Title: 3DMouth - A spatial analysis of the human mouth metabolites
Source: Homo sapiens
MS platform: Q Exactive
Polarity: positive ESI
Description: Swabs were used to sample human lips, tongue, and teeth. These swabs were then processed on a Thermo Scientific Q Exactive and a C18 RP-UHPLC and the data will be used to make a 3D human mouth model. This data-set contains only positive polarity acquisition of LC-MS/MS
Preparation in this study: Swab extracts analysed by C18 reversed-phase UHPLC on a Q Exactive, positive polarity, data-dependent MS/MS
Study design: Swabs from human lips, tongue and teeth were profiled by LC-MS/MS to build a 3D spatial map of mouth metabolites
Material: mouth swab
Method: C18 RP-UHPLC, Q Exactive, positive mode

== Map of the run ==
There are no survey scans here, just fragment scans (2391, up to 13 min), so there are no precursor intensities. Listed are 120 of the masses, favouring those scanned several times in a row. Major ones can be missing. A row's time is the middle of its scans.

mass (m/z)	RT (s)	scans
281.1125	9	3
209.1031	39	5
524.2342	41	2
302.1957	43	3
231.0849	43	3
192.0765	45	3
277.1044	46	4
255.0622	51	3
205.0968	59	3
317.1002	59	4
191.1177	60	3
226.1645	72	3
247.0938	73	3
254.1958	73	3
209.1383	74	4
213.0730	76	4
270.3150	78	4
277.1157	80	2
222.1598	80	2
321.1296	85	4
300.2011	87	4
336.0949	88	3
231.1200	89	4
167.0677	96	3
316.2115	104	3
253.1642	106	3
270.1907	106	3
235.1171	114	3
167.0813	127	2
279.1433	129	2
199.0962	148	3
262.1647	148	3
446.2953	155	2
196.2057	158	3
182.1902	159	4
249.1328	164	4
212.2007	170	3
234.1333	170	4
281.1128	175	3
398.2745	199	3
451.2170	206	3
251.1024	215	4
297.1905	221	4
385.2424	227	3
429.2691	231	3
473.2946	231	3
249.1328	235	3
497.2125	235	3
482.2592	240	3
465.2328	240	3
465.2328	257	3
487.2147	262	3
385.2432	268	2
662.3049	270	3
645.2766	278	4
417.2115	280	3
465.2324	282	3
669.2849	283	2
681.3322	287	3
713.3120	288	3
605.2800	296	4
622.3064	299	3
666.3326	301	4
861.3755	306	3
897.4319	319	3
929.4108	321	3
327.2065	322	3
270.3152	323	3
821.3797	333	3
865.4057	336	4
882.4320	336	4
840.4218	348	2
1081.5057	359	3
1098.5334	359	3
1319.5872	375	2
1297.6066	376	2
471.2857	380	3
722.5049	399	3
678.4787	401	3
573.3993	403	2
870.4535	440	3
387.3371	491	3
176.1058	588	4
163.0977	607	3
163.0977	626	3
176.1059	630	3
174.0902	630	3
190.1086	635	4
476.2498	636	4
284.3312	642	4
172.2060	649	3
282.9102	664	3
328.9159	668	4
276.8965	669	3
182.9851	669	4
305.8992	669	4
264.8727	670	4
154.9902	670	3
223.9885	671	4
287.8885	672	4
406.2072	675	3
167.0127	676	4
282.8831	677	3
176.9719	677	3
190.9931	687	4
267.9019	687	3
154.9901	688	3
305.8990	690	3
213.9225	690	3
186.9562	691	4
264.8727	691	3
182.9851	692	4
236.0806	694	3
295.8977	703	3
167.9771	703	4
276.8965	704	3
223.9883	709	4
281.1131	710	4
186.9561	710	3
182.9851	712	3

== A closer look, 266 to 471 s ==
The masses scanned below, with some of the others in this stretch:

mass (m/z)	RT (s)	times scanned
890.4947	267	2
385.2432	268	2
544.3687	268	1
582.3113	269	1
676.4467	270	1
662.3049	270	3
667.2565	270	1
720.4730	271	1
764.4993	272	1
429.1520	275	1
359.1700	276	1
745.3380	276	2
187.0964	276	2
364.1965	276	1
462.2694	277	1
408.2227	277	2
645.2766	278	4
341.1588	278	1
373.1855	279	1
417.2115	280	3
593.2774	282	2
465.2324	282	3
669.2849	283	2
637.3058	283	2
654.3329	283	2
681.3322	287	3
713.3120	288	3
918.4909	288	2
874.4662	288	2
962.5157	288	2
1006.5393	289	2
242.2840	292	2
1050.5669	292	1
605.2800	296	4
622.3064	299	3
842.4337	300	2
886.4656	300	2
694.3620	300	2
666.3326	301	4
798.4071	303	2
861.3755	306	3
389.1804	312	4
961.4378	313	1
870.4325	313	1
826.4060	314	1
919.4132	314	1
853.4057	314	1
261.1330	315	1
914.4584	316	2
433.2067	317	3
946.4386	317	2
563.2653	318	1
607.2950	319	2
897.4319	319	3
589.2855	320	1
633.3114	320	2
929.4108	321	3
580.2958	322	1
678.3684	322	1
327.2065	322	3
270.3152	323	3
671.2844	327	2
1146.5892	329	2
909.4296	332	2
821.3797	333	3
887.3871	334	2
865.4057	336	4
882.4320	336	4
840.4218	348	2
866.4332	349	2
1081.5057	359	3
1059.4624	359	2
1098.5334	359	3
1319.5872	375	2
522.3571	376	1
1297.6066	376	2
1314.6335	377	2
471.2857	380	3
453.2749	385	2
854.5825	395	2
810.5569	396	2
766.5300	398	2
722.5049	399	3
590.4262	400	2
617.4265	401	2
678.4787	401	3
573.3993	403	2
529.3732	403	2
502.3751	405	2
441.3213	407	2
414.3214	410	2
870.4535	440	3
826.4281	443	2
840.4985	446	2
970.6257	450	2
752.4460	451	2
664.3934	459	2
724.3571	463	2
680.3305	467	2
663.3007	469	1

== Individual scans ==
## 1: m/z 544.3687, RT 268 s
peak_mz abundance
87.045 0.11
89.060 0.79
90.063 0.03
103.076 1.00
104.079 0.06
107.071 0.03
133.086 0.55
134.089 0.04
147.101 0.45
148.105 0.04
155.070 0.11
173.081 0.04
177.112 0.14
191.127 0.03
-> Likely formula C25H50O11 ([M+NH4]+, ion C25H54NO11+). Confidence 0.89.
Annotated peaks: 87.045 C4H7O2+; 89.060 C4H9O2+; 103.076 C5H11O2+; 133.086 C6H13O3+; 147.101 C7H15O3+; 177.112 C8H17O4+

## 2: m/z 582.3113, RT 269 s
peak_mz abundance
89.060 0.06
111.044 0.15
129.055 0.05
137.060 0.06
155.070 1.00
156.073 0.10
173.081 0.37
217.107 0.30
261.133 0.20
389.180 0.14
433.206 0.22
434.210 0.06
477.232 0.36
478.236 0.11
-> Ion formula probably C26H48NO13+. Confidence 0.54.
Annotated peaks: 89.060 C4H9O2+; 111.044 C6H7O2+; 129.055 C6H9O3+; 137.060 C8H9O2+; 217.107 C10H17O5+; 261.133 C12H21O6+; 389.180 C18H29O9+; 433.206 C20H33O10+; 477.232 C22H37O11+

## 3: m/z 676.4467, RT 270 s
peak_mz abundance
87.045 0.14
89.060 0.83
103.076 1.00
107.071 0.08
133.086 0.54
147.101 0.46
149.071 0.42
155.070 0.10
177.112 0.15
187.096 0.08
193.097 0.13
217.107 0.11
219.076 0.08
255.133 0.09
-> Likely formula C31H62O14 ([M+NH4]+, ion C31H66NO14+). Confidence 0.74.
Annotated peaks: 87.045 C4H7O2+; 89.060 C4H9O2+; 103.076 C5H11O2+; 107.071 C4H11O3+; 133.086 C6H13O3+; 147.101 C7H15O3+; 177.112 C8H17O4+; 187.096 C9H15O4+; 217.107 C10H17O5+

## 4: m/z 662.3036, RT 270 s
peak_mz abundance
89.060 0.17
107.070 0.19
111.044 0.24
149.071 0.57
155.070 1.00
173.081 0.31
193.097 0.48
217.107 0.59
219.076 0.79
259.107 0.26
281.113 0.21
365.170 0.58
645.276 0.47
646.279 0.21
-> Ion formula probably C31H44N5O11+. Confidence 0.63.
Annotated peaks: 89.060 C4H9O2+; 107.070 C4H11O3+; 111.044 C6H7O2+; 149.071 C8H9N2O+; 193.097 C10H13N2O2+; 219.076 C11H11N2O3+; 259.107 C14H15N2O3+; 645.276 C31H41N4O11+ (loss of NH3)

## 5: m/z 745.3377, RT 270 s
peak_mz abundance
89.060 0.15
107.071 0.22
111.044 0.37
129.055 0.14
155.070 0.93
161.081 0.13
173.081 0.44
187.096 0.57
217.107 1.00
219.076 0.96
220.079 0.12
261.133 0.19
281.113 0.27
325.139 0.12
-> Fragments with one fitting formula: 107.071 C4H11O3+, 89.060 C4H9O2+. Formula: undetermined. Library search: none.

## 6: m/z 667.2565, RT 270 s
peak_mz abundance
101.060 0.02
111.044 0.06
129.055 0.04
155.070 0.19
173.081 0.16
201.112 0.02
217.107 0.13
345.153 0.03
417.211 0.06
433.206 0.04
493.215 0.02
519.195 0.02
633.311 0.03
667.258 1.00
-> Candidate ion formulas, none certain: C32H43O15+, score 0.16. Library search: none.

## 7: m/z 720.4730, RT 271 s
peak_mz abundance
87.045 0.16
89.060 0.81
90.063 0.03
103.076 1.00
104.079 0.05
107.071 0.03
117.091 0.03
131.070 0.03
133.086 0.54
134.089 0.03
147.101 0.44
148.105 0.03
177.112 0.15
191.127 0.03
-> Likely formula C33H66O15 ([M+NH4]+, ion C33H70NO15+). Confidence 0.87.
Annotated peaks: 87.045 C4H7O2+; 89.060 C4H9O2+; 103.076 C5H11O2+; 133.086 C6H13O3+; 147.101 C7H15O3+; 177.112 C8H17O4+

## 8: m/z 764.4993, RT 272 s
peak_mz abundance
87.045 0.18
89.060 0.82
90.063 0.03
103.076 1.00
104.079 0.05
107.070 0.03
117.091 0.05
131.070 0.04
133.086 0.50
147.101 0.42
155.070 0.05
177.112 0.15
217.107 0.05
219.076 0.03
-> Fragments with one fitting formula: 89.060 C4H9O2+, 87.045 C4H7O2+. Possible markers: 89.060 (polyethylene glycol unit). Formula: undetermined. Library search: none.

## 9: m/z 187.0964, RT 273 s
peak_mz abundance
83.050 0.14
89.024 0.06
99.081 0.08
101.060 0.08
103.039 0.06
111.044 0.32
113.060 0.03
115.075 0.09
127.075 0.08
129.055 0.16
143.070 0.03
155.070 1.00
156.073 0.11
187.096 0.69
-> Likely formula C9H14O4 ([M+H]+, ion C9H15O4+). Confidence 0.75.
Annotated peaks: 83.050 C5H7O+; 89.024 C3H5O3+ (loss of C6H10O); 99.081 C6H11O+ (loss of C3H4O3); 101.060 C5H9O2+ (loss of C4H6O2); 103.039 C4H7O3+ (loss of C5H8O); 111.044 C6H7O2+ (loss of C3H8O2); 115.075 C6H11O2+ (loss of C3H4O2); 127.075 C7H11O2+ (loss of C2H4O2); 129.055 C6H9O3+ (loss of C3H6O); 187.096 C9H15O4+ precursor

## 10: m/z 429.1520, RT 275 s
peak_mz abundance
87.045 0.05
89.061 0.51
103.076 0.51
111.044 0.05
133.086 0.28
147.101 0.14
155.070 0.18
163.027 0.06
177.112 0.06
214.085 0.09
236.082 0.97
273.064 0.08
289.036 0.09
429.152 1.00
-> Likely formula C18H30O9 ([M+K]+, ion C18H30KO9+). Another ion of the same compound would help confirm this. Confidence 0.88.
Annotated peaks: 87.045 C4H7O2+; 89.061 C4H9O2+; 103.076 C5H11O2+; 111.044 C6H7O2+; 133.086 C6H13O3+; 147.101 C7H15O3+; 177.112 C8H17O4+; 429.152 C18H30KO9+ precursor

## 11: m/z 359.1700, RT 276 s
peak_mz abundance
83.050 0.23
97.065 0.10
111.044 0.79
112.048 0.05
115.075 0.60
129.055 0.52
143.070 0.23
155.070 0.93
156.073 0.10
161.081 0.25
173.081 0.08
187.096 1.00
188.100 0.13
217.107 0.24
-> Ion formula probably C17H27O8+. Confidence 0.86.
Annotated peaks: 83.050 C5H7O+; 97.065 C6H9O+; 111.044 C6H7O2+; 115.075 C6H11O2+; 129.055 C6H9O3+; 143.070 C7H11O3+; 161.081 C7H13O4+; 187.096 C9H15O4+; 217.107 C10H17O5+

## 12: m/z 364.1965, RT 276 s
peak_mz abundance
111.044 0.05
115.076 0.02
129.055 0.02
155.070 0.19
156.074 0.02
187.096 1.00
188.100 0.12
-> Likely formula C16H26O8 ([M+NH4]+, ion C16H30NO8+). Confidence 0.90.
Annotated peaks: 111.044 C6H7O2+; 187.096 C9H15O4+
Structure candidates for C16H26O8 [M+NH4]+, most likely first: COC(=O)CCCCC(=O)OCCOC(=O)CCCCC(=O)OC (in silico) (0.13); COC(=O)CCCCC(=O)COCOC(=O)CCCCC(=O)OC (0.05); none of these (0.82)

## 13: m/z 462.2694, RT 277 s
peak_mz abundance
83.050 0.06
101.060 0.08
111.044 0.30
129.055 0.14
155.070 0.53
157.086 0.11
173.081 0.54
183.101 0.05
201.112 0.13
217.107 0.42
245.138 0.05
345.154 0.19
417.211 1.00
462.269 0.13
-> Losses from the precursor: C2H7N to 417.211. Candidate ion formulas, none certain: C22H40NO9+, score 0.43. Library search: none.

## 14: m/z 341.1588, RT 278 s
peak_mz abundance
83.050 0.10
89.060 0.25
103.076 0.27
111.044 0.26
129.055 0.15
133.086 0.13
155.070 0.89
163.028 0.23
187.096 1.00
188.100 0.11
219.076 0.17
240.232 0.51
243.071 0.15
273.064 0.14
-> Ion formula probably C17H25O7+. Another ion of the same compound would help confirm this. Confidence 0.77.
Annotated peaks: 83.050 C5H7O+; 89.060 C4H9O2+; 103.076 C5H11O2+; 111.044 C6H7O2+; 129.055 C6H9O3+; 133.086 C6H13O3+; 187.096 C9H15O4+

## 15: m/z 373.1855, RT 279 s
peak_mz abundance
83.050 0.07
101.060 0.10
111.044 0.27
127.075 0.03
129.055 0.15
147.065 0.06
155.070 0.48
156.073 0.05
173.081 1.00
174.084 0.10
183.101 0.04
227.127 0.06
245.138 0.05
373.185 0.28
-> Likely formula C18H28O8 ([M+H]+, ion C18H29O8+). Confidence 0.87.
Annotated peaks: 83.050 C5H7O+; 101.060 C5H9O2+; 111.044 C6H7O2+; 129.055 C6H9O3+; 147.065 C6H11O4+; 227.127 C12H19O4+; 245.138 C12H21O5+; 373.185 C18H29O8+ precursor
Structure candidates for C18H28O8 [M+H]+, most likely first: O=C1CCCCC(=O)OCCOC(=O)CCCCC(=O)OCCCCO1 (in silico) (0.12); O=C1CCCCC(=O)OCCCCOC(=O)CCC(=O)OCCCCO1 (in silico) (0.03); none of these (0.85)

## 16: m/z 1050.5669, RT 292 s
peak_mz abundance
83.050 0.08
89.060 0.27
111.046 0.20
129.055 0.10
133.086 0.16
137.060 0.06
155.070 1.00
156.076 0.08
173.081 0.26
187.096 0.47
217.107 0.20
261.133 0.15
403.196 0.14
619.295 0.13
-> Fragments with one fitting formula: 89.060 C4H9O2+. Possible markers: 89.060 (polyethylene glycol unit). Formula: undetermined. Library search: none.

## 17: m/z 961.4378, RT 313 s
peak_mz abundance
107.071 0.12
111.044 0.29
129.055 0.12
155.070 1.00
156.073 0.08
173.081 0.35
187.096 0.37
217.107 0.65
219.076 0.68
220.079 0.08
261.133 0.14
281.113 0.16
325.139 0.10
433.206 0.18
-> Fragments with one fitting formula: 107.071 C4H11O3+. Formula: undetermined. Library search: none.

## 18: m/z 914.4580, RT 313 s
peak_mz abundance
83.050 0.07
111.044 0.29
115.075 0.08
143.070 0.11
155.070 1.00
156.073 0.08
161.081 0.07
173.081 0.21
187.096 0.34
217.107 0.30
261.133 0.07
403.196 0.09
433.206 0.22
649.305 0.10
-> Likely formula C41H68O21 ([M+NH4]+, ion C41H72NO21+). Confidence 0.90.
Annotated peaks: 83.050 C5H7O+; 111.044 C6H7O2+; 115.075 C6H11O2+; 143.070 C7H11O3+; 161.081 C7H13O4+; 187.096 C9H15O4+; 217.107 C10H17O5+; 261.133 C12H21O6+; 649.305 C30H49O15+

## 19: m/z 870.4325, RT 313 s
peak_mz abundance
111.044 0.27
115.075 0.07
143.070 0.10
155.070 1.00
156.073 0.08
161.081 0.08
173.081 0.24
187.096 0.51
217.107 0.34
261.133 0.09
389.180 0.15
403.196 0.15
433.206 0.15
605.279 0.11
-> Likely formula C39H64O20 ([M+NH4]+, ion C39H68NO20+). Confidence 0.77.
Annotated peaks: 111.044 C6H7O2+; 115.075 C6H11O2+; 143.070 C7H11O3+; 161.081 C7H13O4+; 187.096 C9H15O4+; 217.107 C10H17O5+; 261.133 C12H21O6+; 389.180 C18H29O9+; 605.279 C28H45O14+
Structure candidates for C39H64O20 [M+NH4]+, most likely first: COC(=O)CCCCC(=O)OCCOCCOC(=O)CCCCC(=O)OCCOCCOC(=O)CCCCC(=O)OCCOCCOC(=O)CCCCC(=O)OCCO (in silico) (0.13); none of these (0.87)

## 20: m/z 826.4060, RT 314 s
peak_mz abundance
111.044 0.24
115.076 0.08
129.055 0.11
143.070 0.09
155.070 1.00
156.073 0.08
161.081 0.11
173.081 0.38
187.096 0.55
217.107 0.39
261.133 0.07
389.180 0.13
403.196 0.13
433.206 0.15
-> Ion formula probably C37H64NO19+. A better scan would help confirm this. Confidence 0.64.
Annotated peaks: 111.044 C6H7O2+; 115.076 C6H11O2+; 129.055 C6H9O3+; 143.070 C7H11O3+; 161.081 C7H13O4+; 187.096 C9H15O4+; 217.107 C10H17O5+; 261.133 C12H21O6+; 389.180 C18H29O9+; 403.196 C19H31O9+

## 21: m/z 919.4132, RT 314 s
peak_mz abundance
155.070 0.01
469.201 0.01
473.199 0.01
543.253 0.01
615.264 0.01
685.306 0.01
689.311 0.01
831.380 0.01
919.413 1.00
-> Elutes with scan 18, and the two masses fit one molecule, C41H68O21, as [M+NH4]+ there and [M+Na]+ here. That would make the ion C41H68NaO21+.
Annotated peaks: 543.253 C28H40NaO9+; 919.413 C41H68NaO21+ precursor

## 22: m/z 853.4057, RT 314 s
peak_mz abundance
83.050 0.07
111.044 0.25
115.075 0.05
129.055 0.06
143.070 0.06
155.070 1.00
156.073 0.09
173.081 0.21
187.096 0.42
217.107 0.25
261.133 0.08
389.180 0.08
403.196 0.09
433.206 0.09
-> Comes out with scan 19, and the two masses fit one molecule, C39H64O20, as [M+NH4]+ there and [M+H]+ here. The ion is then C39H65O20+.
Annotated peaks: 83.050 C5H7O+; 111.044 C6H7O2+; 115.075 C6H11O2+; 129.055 C6H9O3+; 143.070 C7H11O3+; 187.096 C9H15O4+; 217.107 C10H17O5+; 261.133 C12H21O6+; 389.180 C18H29O9+
Structure candidates for C39H64O20 [M+H]+, most likely first: COC(=O)CCCCC(=O)OCCOCCOC(=O)CCCCC(=O)OCCOCCOC(=O)CCCCC(=O)OCCOCCOC(=O)CCCCC(=O)OCCO (in silico) (0.11); none of these (0.89)

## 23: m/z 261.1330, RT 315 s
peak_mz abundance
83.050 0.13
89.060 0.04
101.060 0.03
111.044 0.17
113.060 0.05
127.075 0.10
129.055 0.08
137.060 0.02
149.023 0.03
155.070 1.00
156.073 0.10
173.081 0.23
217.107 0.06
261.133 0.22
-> Ion formula probably C12H21O6+. May be an in-source fragment. Confidence 0.87.
Annotated peaks: 83.050 C5H7O+; 89.060 C4H9O2+; 111.044 C6H7O2+; 113.060 C6H9O2+; 127.075 C7H11O2+; 129.055 C6H9O3+; 217.107 C10H17O5+ (loss of C2H4O); 261.133 C12H21O6+ precursor

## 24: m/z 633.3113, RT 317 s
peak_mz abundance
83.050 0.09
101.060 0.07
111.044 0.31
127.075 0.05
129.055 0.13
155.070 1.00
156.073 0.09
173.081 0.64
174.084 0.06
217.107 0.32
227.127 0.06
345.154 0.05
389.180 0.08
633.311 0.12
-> Ion formula probably C30H49O14+. Confidence 0.69.
Annotated peaks: 83.050 C5H7O+; 101.060 C5H9O2+; 111.044 C6H7O2+; 127.075 C7H11O2+; 129.055 C6H9O3+; 217.107 C10H17O5+; 227.127 C12H19O4+; 345.154 C16H25O8+; 389.180 C18H29O9+; 633.311 C30H49O14+ precursor

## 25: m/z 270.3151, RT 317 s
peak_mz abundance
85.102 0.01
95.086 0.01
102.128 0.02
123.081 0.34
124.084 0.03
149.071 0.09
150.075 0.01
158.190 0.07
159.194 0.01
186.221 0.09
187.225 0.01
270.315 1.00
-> Ion formula C18H40N+; adduct and structure open.

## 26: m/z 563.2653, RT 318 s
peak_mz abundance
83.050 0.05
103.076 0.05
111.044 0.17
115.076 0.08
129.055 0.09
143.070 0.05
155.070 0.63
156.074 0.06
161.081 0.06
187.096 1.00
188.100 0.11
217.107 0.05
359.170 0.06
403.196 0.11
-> Ion formula probably C26H43O13+. Another ion of the same compound would help confirm this. Confidence 0.65.
Annotated peaks: 83.050 C5H7O+; 103.076 C5H11O2+; 111.044 C6H7O2+; 115.076 C6H11O2+; 129.055 C6H9O3+; 143.070 C7H11O3+; 161.081 C7H13O4+; 187.096 C9H15O4+; 217.107 C10H17O5+; 359.170 C17H27O8+; 403.196 C19H31O9+

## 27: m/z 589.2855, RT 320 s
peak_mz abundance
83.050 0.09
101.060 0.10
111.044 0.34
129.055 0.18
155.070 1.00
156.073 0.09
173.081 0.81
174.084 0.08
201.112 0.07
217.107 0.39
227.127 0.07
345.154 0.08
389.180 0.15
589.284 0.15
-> Ion formula probably C28H45O13+. Confidence 0.85.
Annotated peaks: 83.050 C5H7O+; 101.060 C5H9O2+; 111.044 C6H7O2+; 129.055 C6H9O3+; 201.112 C10H17O4+; 217.107 C10H17O5+; 227.127 C12H19O4+; 345.154 C16H25O8+; 389.180 C18H29O9+; 589.284 C28H45O13+ precursor

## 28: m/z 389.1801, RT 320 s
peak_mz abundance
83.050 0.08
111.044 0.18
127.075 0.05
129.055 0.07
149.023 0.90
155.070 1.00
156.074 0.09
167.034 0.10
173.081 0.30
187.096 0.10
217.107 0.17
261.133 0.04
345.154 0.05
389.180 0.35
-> Ion formula probably C18H29O9+. May be an in-source fragment. Confidence 0.85.
Annotated peaks: 83.050 C5H7O+; 111.044 C6H7O2+; 127.075 C7H11O2+; 129.055 C6H9O3+; 149.023 C8H5O3+; 167.034 C8H7O4+; 187.096 C9H15O4+; 217.107 C10H17O5+; 261.133 C12H21O6+; 345.154 C16H25O8+ (loss of C2H4O); 389.180 C18H29O9+ precursor

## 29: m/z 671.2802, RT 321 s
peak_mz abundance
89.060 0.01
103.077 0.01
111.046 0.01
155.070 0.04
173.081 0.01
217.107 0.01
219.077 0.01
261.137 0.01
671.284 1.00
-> Fragments with one fitting formula: 111.046 C6H7O2+, 89.060 C4H9O2+. Possible markers: 89.060 (polyethylene glycol unit). Formula: undetermined. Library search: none.

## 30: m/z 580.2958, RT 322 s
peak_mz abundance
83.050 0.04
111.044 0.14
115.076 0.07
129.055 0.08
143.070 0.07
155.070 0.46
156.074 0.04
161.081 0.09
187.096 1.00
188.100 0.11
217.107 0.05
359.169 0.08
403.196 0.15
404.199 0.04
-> Ion formula probably C26H46NO13+. A better scan would help confirm this. Confidence 0.78.
Annotated peaks: 111.044 C6H7O2+; 115.076 C6H11O2+; 129.055 C6H9O3+; 143.070 C7H11O3+; 161.081 C7H13O4+; 187.096 C9H15O4+; 217.107 C10H17O5+; 359.169 C17H27O8+; 403.196 C19H31O9+

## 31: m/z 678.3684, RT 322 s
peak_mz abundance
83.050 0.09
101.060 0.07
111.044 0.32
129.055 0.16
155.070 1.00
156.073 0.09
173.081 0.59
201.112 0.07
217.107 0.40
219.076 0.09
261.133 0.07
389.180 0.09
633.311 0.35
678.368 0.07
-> Losses from the precursor: C2H7N to 633.311. Formula: undetermined. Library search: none.

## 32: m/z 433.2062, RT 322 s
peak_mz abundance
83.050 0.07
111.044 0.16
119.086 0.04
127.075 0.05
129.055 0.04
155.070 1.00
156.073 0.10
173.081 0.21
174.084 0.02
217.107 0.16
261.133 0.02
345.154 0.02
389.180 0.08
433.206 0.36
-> [M+H]+ of C20H32O10; best candidate, uncertain: 1,4,7,14,17,20-hexaoxacyclohexacosane-8,13,21,26-tetrone, O=C1CCCCC(=O)OCCOCCOC(=O)CCCCC(=O)OCCOCCO1. Confidence 0.67. Likely class: Carboxylic acids and derivatives.
Annotated peaks: 83.050 C5H7O+; 111.044 C6H7O2+; 119.086 C9H11+; 127.075 C7H11O2+; 217.107 C10H17O5+; 389.180 C18H29O9+ (loss of C2H4O); 433.206 C20H33O10+ precursor
Structure candidates for C20H32O10 [M+H]+, most likely first: 1,4,7,14,17,20-hexaoxacyclohexacosane-8,13,21,26-tetrone, O=C1CCCCC(=O)OCCOCCOC(=O)CCCCC(=O)OCCOCCO1 (0.67); none of these (0.33)

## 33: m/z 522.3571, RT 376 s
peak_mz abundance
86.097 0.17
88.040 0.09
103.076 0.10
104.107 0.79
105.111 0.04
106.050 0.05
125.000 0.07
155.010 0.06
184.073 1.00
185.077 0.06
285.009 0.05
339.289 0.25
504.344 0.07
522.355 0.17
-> Fragments are those of a lysophosphatidylcholine. Mass fits LPC 18:1, C26H52NO7P, as [M+H]+. Double-bond position and branching are not determined.
Annotated peaks: 86.097 C5H12N+; 88.040 C3H6NO2+; 103.076 C5H11O2+; 104.107 C5H14NO+; 106.050 C3H8NO3+; 125.000 C2H6O4P+; 155.010 C3H8O5P+; 184.073 C5H15NO4P+; 339.289 C21H39O3+; 504.344 C26H51NO6P+ (loss of H2O); 522.355 C26H53NO7P+ precursor

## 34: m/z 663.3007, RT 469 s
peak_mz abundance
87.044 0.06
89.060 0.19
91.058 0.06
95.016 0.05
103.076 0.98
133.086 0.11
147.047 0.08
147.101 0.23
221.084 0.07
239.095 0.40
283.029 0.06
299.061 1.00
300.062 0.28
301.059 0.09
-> Fragments with one fitting formula: 89.060 C4H9O2+, 87.044 C4H7O2+. Possible markers: 89.060 (polyethylene glycol unit). Formula: undetermined. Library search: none.

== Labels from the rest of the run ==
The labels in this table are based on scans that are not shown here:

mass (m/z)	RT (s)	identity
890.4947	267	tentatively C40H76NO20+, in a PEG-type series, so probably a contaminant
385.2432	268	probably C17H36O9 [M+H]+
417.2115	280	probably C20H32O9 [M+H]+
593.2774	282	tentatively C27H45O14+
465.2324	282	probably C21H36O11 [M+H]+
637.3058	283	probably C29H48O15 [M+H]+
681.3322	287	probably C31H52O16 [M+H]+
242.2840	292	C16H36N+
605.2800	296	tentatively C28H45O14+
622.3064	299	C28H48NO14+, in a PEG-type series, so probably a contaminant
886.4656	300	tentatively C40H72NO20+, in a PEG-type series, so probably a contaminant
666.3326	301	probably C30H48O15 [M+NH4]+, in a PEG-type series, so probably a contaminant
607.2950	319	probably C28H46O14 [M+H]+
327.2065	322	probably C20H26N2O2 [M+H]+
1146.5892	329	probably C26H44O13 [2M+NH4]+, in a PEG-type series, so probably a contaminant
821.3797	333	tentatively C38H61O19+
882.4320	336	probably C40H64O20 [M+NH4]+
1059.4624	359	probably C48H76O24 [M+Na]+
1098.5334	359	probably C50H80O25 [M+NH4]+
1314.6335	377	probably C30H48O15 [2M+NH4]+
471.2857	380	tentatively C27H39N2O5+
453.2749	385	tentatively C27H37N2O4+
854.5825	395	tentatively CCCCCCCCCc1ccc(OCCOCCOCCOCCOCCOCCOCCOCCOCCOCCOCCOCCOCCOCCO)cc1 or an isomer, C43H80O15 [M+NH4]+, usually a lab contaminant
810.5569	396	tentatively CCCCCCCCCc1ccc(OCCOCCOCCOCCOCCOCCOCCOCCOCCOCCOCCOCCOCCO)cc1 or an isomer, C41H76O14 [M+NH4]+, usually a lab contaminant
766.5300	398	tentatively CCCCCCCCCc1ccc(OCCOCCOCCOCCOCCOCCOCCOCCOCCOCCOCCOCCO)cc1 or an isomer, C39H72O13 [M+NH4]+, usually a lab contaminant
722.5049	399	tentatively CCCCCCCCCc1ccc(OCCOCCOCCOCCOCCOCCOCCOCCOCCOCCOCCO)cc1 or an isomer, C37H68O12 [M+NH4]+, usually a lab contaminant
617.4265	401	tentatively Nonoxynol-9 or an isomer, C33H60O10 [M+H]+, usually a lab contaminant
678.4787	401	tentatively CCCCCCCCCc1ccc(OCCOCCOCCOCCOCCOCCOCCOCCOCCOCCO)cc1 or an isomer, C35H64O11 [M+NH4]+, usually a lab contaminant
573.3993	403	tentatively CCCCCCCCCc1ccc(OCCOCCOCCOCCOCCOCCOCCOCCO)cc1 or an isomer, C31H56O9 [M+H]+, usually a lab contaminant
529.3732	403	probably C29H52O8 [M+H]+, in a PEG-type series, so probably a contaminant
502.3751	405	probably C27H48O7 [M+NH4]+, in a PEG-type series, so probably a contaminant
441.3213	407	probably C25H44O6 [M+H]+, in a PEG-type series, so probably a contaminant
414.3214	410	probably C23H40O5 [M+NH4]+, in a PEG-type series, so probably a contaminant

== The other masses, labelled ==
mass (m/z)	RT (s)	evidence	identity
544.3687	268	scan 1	probably C25H50O11 [M+NH4]+, in a PEG-type series, so probably a contaminant
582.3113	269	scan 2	tentatively C26H48NO13+, in a PEG-type series, so probably a contaminant
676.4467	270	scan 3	probably C31H62O14 [M+NH4]+, in a PEG-type series, so probably a contaminant
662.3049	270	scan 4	tentatively C31H44N5O11+
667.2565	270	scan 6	unknown
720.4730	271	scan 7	probably C33H66O15 [M+NH4]+, in a PEG-type series, so probably a contaminant
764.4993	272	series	probably a PEG-type polymer or detergent, one of a series 44.026 Da apart in neutral mass
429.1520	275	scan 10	probably C18H30O9 [M+K]+
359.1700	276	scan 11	tentatively C17H27O8+
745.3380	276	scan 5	unknown
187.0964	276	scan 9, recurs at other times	probably C9H14O4 [M+H]+ (perhaps background, or a peak's tail)
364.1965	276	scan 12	probably C16H26O8 [M+NH4]+
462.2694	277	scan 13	unknown
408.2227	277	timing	probably [M+NH4]+ of the molecule that gives 429.1520 (C18H30O9)
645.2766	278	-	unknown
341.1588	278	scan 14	tentatively C17H25O7+
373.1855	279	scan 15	probably C18H28O8 [M+H]+
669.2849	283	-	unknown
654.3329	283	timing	probably [M+NH4]+ of the molecule that gives 637.3058 (C29H48O15)
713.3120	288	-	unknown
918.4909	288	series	probably a PEG-type polymer or detergent, one of a series 44.026 Da apart in neutral mass
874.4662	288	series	probably a PEG-type polymer or detergent, one of a series 44.026 Da apart in neutral mass
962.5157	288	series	probably a PEG-type polymer or detergent, one of a series 44.026 Da apart in neutral mass
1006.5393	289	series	probably a PEG-type polymer or detergent, one of a series 44.026 Da apart in neutral mass
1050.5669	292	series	probably a PEG-type polymer or detergent, one of a series 44.026 Da apart in neutral mass
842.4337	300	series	probably a PEG-type polymer or detergent, one of a series 44.026 Da apart in neutral mass
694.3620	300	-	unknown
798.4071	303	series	probably a PEG-type polymer or detergent, one of a series 44.026 Da apart in neutral mass
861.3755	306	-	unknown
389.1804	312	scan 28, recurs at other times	tentatively C18H29O9+ (perhaps background, or a peak's tail)
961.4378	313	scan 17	unknown
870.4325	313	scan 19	probably C39H64O20 [M+NH4]+
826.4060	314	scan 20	tentatively C37H64NO19+
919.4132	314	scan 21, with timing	probably [M+Na]+ of the molecule that gives 914.4584 (C41H68O21)
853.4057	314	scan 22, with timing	probably [M+H]+ of the molecule that gives 870.4325 (C39H64O20)
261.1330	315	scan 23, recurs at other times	tentatively C12H21O6+ (perhaps background, or a peak's tail)
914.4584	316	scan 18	probably C41H68O21 [M+NH4]+
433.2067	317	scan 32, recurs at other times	tentatively 1,4,7,14,17,20-hexaoxacyclohexacosane-8,13,21,26-tetrone, C20H32O10 [M+H]+, usually a lab contaminant (perhaps background, or a peak's tail)
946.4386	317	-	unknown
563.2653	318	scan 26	tentatively C26H43O13+
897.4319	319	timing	probably [M+H]+ of the molecule that gives 914.4584 (C41H68O21)
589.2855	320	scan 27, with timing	probably [M+H-H2O]+ of the molecule that gives 607.2950 (C28H46O14)
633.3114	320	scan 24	tentatively C30H49O14+
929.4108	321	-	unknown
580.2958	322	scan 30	tentatively C26H46NO13+
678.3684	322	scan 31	unknown
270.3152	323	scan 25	probably C18H40N+
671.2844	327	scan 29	unknown
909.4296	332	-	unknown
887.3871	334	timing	probably [M+Na]+ of the molecule that gives 882.4320 (C40H64O20)
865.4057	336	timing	probably [M+H]+ of the molecule that gives 882.4320 (C40H64O20)
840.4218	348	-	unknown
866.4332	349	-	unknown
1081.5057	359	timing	probably [M+H]+ of the molecule that gives 1098.5334 (C50H80O25)
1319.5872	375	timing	probably [2M+Na]+ of the molecule that gives 1314.6335 (C30H48O15)
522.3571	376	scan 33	LPC 18:1, C26H52NO7P [M+H]+
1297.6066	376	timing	probably [2M+H]+ of the molecule that gives 1314.6335 (C30H48O15)
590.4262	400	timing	probably [M+NH4]+ of the molecule that gives 573.3993 (tentatively CCCCCCCCCc1ccc(OCCOCCOCCOCCOCCOCCOCCOCCO)cc1 or an isomer), usually a lab contaminant
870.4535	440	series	probably a PEG-type polymer or detergent, one of a series 44.026 Da apart in neutral mass
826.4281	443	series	probably a PEG-type polymer or detergent, one of a series 44.026 Da apart in neutral mass
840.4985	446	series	probably a PEG-type polymer or detergent, one of a series 44.026 Da apart in neutral mass
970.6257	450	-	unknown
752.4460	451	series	probably a PEG-type polymer or detergent, one of a series 44.026 Da apart in neutral mass
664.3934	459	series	probably a PEG-type polymer or detergent, one of a series 44.026 Da apart in neutral mass
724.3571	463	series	probably a PEG-type polymer or detergent, one of a series 44.026 Da apart in neutral mass
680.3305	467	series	probably a PEG-type polymer or detergent, one of a series 44.026 Da apart in neutral mass
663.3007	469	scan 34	unknown

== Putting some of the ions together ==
- At 275 s, 2 masses probably come from one molecule, C18H30O9: 429.1520 [M+K]+ and 408.2227 [M+NH4]+.
- At 283 s, 2 masses probably come from one molecule, C29H48O15: 637.3058 [M+H]+ and 654.3329 [M+NH4]+.
- At 313 s, 2 masses probably come from one molecule, C39H64O20: 870.4325 [M+NH4]+ and 853.4057 [M+H]+.
- At 316 s, 3 masses probably come from one molecule, C41H68O21: 914.4584 [M+NH4]+, 897.4319 [M+H]+ and 919.4132 [M+Na]+.
- At 319 s, 2 masses probably come from one molecule, C28H46O14: 607.2950 [M+H]+ and 589.2855 [M+H-H2O]+.
- At 336 s, 3 masses probably come from one molecule, C40H64O20: 882.4320 [M+NH4]+, 865.4057 [M+H]+ and 887.3871 [M+Na]+.
- At 359 s, 2 masses probably come from one molecule, C50H80O25: 1098.5334 [M+NH4]+ and 1081.5057 [M+H]+.
- At 377 s, 3 masses probably come from one molecule, C30H48O15: 1314.6335 [2M+NH4]+, 1297.6066 [2M+H]+ and 1319.5872 [2M+Na]+.
- At 403 s, 2 masses probably come from one molecule, tentatively CCCCCCCCCc1ccc(OCCOCCOCCOCCOCCOCCOCCOCCO)cc1 or an isomer (C31H56O9), usually a lab contaminant: 573.3993 [M+H]+ and 590.4262 [M+NH4]+.